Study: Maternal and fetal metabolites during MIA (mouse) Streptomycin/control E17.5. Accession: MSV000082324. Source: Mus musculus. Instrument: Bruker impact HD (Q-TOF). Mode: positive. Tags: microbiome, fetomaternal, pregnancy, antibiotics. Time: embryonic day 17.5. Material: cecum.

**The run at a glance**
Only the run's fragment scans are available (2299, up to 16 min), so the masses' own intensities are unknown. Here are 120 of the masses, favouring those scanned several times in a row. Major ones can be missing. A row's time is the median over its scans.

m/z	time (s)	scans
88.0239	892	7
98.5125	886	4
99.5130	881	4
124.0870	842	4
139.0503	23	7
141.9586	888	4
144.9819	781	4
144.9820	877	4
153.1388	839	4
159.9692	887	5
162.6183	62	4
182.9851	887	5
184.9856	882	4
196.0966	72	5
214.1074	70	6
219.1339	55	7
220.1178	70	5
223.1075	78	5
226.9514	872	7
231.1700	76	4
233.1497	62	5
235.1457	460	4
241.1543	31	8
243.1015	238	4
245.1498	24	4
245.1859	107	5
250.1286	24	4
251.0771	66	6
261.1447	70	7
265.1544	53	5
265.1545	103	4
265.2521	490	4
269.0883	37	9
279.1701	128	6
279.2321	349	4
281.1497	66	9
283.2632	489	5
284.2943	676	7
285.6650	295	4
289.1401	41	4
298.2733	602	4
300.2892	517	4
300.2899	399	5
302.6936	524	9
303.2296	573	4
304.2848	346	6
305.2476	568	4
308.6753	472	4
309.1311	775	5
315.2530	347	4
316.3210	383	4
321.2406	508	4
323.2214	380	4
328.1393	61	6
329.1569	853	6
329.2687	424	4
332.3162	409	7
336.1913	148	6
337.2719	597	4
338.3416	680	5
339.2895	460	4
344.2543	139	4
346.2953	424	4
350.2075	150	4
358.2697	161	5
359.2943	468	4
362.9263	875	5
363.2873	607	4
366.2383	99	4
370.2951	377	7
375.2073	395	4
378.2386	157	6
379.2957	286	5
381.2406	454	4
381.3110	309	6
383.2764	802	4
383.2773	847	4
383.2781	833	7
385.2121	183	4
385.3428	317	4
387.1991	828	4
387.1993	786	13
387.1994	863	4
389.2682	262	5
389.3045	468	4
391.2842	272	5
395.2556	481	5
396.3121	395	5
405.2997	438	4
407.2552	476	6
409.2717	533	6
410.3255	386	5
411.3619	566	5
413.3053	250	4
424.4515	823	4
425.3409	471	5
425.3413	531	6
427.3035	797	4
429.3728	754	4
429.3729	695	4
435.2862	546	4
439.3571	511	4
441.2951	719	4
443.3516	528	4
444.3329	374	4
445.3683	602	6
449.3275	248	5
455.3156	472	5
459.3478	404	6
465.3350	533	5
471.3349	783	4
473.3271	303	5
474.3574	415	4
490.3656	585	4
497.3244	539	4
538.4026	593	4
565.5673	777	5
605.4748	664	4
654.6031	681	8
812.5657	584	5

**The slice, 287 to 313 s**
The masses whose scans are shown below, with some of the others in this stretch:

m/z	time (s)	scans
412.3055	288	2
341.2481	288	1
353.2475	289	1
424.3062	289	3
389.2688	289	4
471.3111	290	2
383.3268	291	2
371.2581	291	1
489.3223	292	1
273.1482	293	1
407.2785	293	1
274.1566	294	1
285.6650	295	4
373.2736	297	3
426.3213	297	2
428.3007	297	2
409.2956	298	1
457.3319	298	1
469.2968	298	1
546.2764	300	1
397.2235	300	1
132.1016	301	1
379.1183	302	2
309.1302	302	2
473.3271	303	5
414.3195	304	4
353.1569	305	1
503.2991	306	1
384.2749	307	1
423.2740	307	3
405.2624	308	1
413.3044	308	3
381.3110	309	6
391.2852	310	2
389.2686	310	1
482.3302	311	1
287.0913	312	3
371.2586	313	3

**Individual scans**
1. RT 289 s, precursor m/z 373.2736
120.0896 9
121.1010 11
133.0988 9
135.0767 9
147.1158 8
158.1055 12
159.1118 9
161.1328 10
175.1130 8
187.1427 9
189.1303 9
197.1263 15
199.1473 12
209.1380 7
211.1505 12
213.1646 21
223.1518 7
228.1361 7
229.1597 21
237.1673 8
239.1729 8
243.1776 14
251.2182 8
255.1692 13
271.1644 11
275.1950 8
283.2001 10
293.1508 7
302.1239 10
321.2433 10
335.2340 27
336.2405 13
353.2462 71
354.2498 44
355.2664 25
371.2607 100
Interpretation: The ion is C24H37O3+.

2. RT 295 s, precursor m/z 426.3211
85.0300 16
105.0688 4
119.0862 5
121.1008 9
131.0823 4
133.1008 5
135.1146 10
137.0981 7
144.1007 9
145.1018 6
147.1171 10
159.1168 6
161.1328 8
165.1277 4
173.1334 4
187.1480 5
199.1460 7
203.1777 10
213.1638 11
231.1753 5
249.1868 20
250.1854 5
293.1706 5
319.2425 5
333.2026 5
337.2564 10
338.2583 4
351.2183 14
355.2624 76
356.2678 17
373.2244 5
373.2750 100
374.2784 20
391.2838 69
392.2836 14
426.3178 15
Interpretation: The ion is C24H44NO5+. (p = 1.00). Likely class: Steroids and steroid derivatives.
Assigned peaks: 119.0862 C9H11+ | 121.1008 C9H13+ | 133.1008 C10H13+ | 145.1018 C11H13+ | 147.1171 C11H15+ | 159.1168 C12H15+ | 161.1328 C12H17+ | 187.1480 C14H19+ | 213.1638 C16H21+ | 231.1753 C16H23O+ | 249.1868 C16H25O2+ (C8H19NO3 lost) | 355.2624 C24H35O2+ | 373.2750 C24H37O3+ (2 H2O + NH3 lost) | 391.2838 C24H39O4+ (H2O + NH3 lost) | 426.3178 C24H44NO5+ precursor

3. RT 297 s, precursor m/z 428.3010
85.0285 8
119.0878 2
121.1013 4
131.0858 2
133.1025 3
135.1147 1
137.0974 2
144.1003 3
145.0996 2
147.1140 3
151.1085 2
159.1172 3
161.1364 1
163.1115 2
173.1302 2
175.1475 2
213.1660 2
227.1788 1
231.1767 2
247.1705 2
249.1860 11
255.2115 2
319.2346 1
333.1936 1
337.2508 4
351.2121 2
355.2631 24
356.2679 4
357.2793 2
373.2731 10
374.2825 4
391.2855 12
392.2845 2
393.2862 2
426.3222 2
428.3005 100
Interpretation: Ion formula probably C23H42NO6+. This spectrum alone may not be enough to confirm it.

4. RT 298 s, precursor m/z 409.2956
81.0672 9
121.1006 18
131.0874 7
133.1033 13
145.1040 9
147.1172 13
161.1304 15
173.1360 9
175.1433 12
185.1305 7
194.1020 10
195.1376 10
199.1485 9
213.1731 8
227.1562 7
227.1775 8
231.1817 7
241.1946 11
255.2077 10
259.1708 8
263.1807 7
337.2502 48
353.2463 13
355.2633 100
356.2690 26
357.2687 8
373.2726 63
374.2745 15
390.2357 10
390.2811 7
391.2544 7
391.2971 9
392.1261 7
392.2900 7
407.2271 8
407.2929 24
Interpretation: The ion is C24H41O5+. (p = 1.00). Likely class: Steroids and steroid derivatives.
Possible structures for C24H40O5 [M+H]+ (probability): 10% Muricholic acid, CC(CCC(=O)O)C1CCC2C3C(O)C(O)C4CC(O)CCC4(C)C3CCC12C | 90% something else
Assigned peaks: 121.1006 C9H13+ | 147.1172 C11H15+ | 195.1376 C12H19O2+ | 199.1485 C15H19+ | 337.2502 C24H33O+ | 355.2633 C24H35O2+ (3 H2O lost) | 373.2726 C24H37O3+ (2 H2O lost)

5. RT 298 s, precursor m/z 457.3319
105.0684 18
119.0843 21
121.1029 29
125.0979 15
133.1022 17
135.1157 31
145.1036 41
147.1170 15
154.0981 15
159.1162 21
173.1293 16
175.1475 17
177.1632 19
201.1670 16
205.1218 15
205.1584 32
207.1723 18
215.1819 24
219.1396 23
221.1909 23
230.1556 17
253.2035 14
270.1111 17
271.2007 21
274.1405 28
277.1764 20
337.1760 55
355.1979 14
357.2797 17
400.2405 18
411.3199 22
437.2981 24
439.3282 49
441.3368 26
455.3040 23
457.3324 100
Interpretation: Ion formula probably C29H45O4+.

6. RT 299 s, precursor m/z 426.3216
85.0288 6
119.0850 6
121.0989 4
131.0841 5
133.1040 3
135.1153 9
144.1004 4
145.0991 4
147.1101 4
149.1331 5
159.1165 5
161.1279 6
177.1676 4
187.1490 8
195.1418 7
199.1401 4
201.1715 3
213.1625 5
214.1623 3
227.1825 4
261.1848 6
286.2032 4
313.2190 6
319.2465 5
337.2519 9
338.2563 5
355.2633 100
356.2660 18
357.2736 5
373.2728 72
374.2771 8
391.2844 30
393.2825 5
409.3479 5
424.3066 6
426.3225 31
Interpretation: Tentative: cholic acid (C24H40O5, [M+NH4]+), C(C)(CCC(=O)O)C1CCC2C3C(O)CC4CC(O)CCC4(C)C3CC(O)C12C, or a close isomer. Compound class: Steroids and steroid derivatives.
Assigned peaks: 119.0850 C9H11+ | 159.1165 C12H15+ | 213.1625 C16H21+ | 319.2465 C17H35O5+ (C7H9N lost) | 337.2519 C24H33O+ | 355.2633 C24H35O2+ | 373.2728 C24H37O3+ (2 H2O + NH3 lost) | 391.2844 C24H39O4+ (H2O + NH3 lost) | 426.3225 C24H44NO5+ precursor

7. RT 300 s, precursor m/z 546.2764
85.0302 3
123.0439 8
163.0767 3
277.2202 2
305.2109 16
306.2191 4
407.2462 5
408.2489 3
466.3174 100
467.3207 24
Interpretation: C26H44NO9S+; most likely C26H43NO9S as [M+H]+. No structure assigned. (p = 0.93).
Possible structures for C26H43NO9S [M+H]+ (probability): 22% C[N+](C)(C)CC(CC(=O)[O-])OC(=O)CCCCCCCCCCCCc1cc(O)cc(OS(=O)(=O)O)c1 (in silico) | 78% something else
Assigned peaks: 123.0439 C7H7O2+ | 305.2109 C19H29O3+ | 466.3174 C26H44NO6+ (SO3 lost)

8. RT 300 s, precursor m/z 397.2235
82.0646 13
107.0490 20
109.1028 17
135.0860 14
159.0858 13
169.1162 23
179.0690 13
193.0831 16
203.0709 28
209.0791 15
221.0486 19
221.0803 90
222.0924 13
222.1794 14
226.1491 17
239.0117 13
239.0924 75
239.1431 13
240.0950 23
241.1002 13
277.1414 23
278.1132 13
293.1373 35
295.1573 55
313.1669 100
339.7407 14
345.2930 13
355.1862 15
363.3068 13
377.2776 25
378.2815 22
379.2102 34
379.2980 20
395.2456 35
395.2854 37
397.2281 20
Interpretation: The ion is C21H33O7+. This scan alone may not settle the call.

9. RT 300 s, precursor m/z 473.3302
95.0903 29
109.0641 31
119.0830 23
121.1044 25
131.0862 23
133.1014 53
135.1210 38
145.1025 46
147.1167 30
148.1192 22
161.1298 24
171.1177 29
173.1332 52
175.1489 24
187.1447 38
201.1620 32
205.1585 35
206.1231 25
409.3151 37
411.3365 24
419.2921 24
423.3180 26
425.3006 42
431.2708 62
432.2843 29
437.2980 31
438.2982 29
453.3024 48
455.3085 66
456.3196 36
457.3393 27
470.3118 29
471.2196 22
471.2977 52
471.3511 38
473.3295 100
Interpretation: Ion formula probably C29H45O5+. This scan alone may not settle the call. Some main peaks are unassigned, so the spectrum may be mixed.

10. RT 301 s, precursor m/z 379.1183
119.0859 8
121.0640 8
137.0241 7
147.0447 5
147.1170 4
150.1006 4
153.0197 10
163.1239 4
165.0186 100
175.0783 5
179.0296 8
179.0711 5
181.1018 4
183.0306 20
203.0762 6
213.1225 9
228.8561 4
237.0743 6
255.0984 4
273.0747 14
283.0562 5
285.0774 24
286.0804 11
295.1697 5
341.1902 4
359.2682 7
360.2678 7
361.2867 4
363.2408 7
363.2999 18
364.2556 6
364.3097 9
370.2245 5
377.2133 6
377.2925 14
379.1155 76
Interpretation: C22H19O6+; most likely C22H18O6 as [M+H]+. No structure assigned. (p = 0.70).
Assigned peaks: 119.0859 C9H11+ | 121.0640 C8H9O+ | 137.0241 C7H5O3+ | 147.0447 C9H7O2+ | 165.0186 C8H5O4+ | 179.0711 C10H11O3+ | 181.1018 C14H13+ (C8H6O6 lost) | 237.0743 C12H13O5+ (C10H6O lost) | 273.0747 C15H13O5+ (C7H6O lost) | 285.0774 C16H13O5+ (C6H6O lost) | 379.1155 C22H19O6+ precursor

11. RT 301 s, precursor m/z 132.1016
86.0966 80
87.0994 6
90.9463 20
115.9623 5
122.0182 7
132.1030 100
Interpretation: C6H14NO2+; most likely C6H13NO2 as [M+H]+. No structure assigned. (p = 0.95). Likely class: Carboxylic acids and derivatives.
Possible structures for C6H13NO2 [M+H]+ (probability): 34% Leucine, CC(C)CC(N)C(=O)O | 3% Isoleucine, CCC(C)C(N)C(=O)O | 63% something else
Assigned peaks: 86.0966 C5H12N+ (CH2O2 lost) | 132.1030 C6H14NO2+ precursor

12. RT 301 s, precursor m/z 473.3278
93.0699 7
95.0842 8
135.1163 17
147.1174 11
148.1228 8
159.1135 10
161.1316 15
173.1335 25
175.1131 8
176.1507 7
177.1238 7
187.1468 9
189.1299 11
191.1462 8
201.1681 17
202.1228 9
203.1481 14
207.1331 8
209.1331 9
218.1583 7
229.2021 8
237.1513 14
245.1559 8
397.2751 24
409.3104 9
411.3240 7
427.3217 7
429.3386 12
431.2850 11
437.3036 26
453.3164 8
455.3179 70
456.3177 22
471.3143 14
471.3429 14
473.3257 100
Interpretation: The ion is C29H45O5+. (p = 0.92).
Assigned peaks: 93.0699 C7H9+ | 135.1163 C10H15+ | 147.1174 C11H15+ | 161.1316 C12H17+ | 173.1335 C13H17+ | 175.1131 C12H15O+ | 187.1468 C14H19+ | 209.1331 C16H17+ | 397.2751 C26H37O3+ (C3H8O2 lost) | 409.3104 C28H41O2+ (CH2O2 + H2O lost) | 411.3240 C28H43O2+ (CH2O3 lost) | 427.3217 C28H43O3+ (CH2O2 lost) | 429.3386 C28H45O3+ (CO2 lost) | 437.3036 C29H41O3+ (2 H2O lost) | 455.3179 C29H43O4+ (H2O lost) | 473.3257 C29H45O5+ precursor

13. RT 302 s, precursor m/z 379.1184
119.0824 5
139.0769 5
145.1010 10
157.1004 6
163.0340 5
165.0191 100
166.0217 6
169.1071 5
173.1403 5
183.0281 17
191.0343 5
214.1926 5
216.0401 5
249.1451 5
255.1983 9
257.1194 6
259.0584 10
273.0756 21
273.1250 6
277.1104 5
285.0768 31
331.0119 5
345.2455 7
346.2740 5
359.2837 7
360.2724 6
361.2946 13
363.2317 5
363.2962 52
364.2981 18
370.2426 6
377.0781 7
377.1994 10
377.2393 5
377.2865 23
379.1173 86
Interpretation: Ion formula probably C22H19O6+. (p = 0.60).
Assigned peaks: 145.1010 C11H13+ | 157.1004 C12H13+ | 165.0191 C8H5O4+ | 183.0281 C8H7O5+ (C14H12O lost) | 191.0343 C10H7O4+ (C12H12O2 lost) | 259.0584 C14H11O5+ (C8H8O lost) | 273.0756 C15H13O5+ (C7H6O lost) | 285.0768 C16H13O5+ (C6H6O lost) | 379.1173 C22H19O6+ precursor

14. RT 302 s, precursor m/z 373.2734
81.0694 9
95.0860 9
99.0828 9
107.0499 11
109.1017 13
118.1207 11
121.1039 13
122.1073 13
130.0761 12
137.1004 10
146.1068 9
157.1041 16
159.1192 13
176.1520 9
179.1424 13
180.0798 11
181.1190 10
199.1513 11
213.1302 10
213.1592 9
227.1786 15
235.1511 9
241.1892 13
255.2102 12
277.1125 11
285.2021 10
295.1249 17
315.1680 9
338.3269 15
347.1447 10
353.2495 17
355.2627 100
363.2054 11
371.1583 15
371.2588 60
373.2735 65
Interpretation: Ion formula probably C24H37O3+.

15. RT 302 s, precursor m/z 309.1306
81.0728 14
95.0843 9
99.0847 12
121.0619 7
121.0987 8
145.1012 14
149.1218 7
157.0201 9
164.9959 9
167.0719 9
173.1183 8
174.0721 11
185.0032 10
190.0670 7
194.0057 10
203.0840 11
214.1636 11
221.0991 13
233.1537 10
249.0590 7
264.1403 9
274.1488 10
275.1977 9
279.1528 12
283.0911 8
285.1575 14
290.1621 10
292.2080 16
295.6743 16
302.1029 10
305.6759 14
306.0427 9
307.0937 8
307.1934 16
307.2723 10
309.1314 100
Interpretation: Ion formula probably C14H22NaO6+. This ion alone may not settle the call.

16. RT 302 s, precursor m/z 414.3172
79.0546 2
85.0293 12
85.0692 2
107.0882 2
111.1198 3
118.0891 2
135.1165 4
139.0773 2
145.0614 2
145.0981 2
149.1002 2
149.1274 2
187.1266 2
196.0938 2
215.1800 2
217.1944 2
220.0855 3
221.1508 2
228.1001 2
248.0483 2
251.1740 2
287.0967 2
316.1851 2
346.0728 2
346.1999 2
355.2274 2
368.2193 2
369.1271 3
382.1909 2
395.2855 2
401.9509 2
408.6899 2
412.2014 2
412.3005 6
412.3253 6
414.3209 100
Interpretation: By mass alone: 149.1274 C6H17N2O2+, 135.1165 C10H15+, 85.0293 C4H5O2+, 79.0546 C6H7+.

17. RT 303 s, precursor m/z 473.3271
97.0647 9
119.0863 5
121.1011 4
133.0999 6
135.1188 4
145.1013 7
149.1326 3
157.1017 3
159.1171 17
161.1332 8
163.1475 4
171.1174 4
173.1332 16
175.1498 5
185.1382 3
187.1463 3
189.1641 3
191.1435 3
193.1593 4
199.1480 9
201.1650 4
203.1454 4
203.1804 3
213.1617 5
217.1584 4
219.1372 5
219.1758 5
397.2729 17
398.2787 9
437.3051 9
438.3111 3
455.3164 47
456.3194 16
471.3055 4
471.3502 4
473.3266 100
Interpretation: The ion is C29H45O5+. (p = 1.00).
Assigned peaks: 97.0647 C6H9O+ | 119.0863 C9H11+ | 121.1011 C9H13+ | 133.0999 C10H13+ | 145.1013 C11H13+ | 149.1326 C11H17+ | 157.1017 C12H13+ | 159.1171 C12H15+ | 161.1332 C12H17+ | 163.1475 C12H19+ | 171.1174 C13H15+ | 173.1332 C13H17+ | 189.1641 C14H21+ | 191.1435 C13H19O+ | 193.1593 C13H21O+ | 199.1480 C15H19+ | 201.1650 C15H21+ | 203.1804 C15H23+ | 217.1584 C15H21O+ | 219.1372 C14H19O2+ | 219.1758 C15H23O+ | 397.2729 C26H37O3+ (C3H8O2 lost) | 437.3051 C29H41O3+ (2 H2O lost) | 455.3164 C29H43O4+ (H2O lost) | 473.3266 C29H45O5+ precursor

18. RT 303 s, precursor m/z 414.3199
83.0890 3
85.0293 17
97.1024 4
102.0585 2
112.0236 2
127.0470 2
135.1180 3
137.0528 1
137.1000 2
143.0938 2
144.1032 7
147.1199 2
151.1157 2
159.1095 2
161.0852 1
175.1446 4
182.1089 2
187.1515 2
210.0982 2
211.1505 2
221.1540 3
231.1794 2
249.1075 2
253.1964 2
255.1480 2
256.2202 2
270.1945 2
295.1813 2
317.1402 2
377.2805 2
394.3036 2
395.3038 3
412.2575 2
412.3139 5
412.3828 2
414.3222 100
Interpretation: [M+H]+ of CAR 16:1;O, C23H43NO5 (rule-based lipid annotation). The places of the oxygens and of any double bond are not determined.
Assigned peaks: 85.0293 C4H5O2+ | 97.1024 C7H13+ | 112.0236 CH6NO5+ | 135.1180 C10H15+ | 144.1032 C7H14NO2+ | 221.1540 C14H21O2+ | 414.3222 C23H44NO5+ precursor

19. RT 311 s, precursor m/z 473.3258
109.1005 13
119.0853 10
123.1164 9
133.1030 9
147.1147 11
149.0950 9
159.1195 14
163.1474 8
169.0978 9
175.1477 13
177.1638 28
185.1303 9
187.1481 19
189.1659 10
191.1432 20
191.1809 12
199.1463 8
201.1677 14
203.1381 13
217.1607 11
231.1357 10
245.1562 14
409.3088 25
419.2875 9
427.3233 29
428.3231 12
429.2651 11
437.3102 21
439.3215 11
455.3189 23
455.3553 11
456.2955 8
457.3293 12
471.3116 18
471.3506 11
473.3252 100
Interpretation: C29H45O5+; most likely C29H44O5 as [M+H]+. No structure assigned.

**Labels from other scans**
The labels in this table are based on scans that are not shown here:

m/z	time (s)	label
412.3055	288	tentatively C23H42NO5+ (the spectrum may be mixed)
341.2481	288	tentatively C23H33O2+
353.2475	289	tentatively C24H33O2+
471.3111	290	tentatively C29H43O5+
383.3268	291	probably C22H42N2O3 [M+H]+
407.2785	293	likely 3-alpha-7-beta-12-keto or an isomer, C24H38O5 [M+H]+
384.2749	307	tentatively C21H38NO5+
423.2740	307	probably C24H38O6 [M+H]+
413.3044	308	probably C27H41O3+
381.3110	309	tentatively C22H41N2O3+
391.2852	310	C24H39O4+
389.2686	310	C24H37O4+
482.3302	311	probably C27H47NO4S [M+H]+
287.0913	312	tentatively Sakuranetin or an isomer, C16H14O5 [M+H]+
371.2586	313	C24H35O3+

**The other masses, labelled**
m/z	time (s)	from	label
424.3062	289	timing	probably [M+NH4]+ of the molecule that gives 407.2785 (likely 3-alpha-7-beta-12-keto or an isomer)
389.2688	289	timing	probably [M+H-H2O]+ of the molecule that gives 407.2785 (likely 3-alpha-7-beta-12-keto or an isomer)
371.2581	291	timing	probably [M+H-2H2O]+ of the molecule that gives 407.2785 (likely 3-alpha-7-beta-12-keto or an isomer)
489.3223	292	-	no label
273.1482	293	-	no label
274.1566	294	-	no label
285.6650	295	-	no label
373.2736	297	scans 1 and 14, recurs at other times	probably C24H37O3+ (perhaps background, or a peak's tail)
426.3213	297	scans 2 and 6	tentatively cholic acid or an isomer, C24H40O5 [M+NH4]+
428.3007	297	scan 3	tentatively C23H42NO6+
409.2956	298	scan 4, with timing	probably [M+H]+ of the molecule that gives 426.3213 (tentatively cholic acid or an isomer)
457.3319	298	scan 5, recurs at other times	tentatively C29H45O4+ (perhaps background, or a peak's tail)
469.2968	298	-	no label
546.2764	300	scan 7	probably C26H43NO9S [M+H]+
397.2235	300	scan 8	probably C21H33O7+
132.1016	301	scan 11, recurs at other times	probably C6H13NO2 [M+H]+ (perhaps background, or a peak's tail)
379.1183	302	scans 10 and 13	probably C22H18O6 [M+H]+
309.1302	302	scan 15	tentatively C14H22NaO6+
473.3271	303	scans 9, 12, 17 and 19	probably C29H44O5 [M+H]+
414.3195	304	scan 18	CAR 16:1;O, C23H43NO5 [M+H]+
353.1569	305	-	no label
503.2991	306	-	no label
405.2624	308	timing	probably [M+H-H2O]+ of the molecule that gives 423.2740 (C24H38O6)

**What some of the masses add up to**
- At 293 s, 4 masses probably come from one molecule, likely 3-alpha-7-beta-12-keto or an isomer (C24H38O5): 407.2785 [M+H]+, 424.3062 [M+NH4]+, 389.2688 [M+H-H2O]+ and 371.2581 [M+H-2H2O]+.
- At 297 s, 2 masses probably come from one molecule, tentatively cholic acid or an isomer (C24H40O5): 426.3213 [M+NH4]+ and 409.2956 [M+H]+.
- At 307 s, 2 masses probably come from one molecule, C24H38O6: 423.2740 [M+H]+ and 405.2624 [M+H-H2O]+.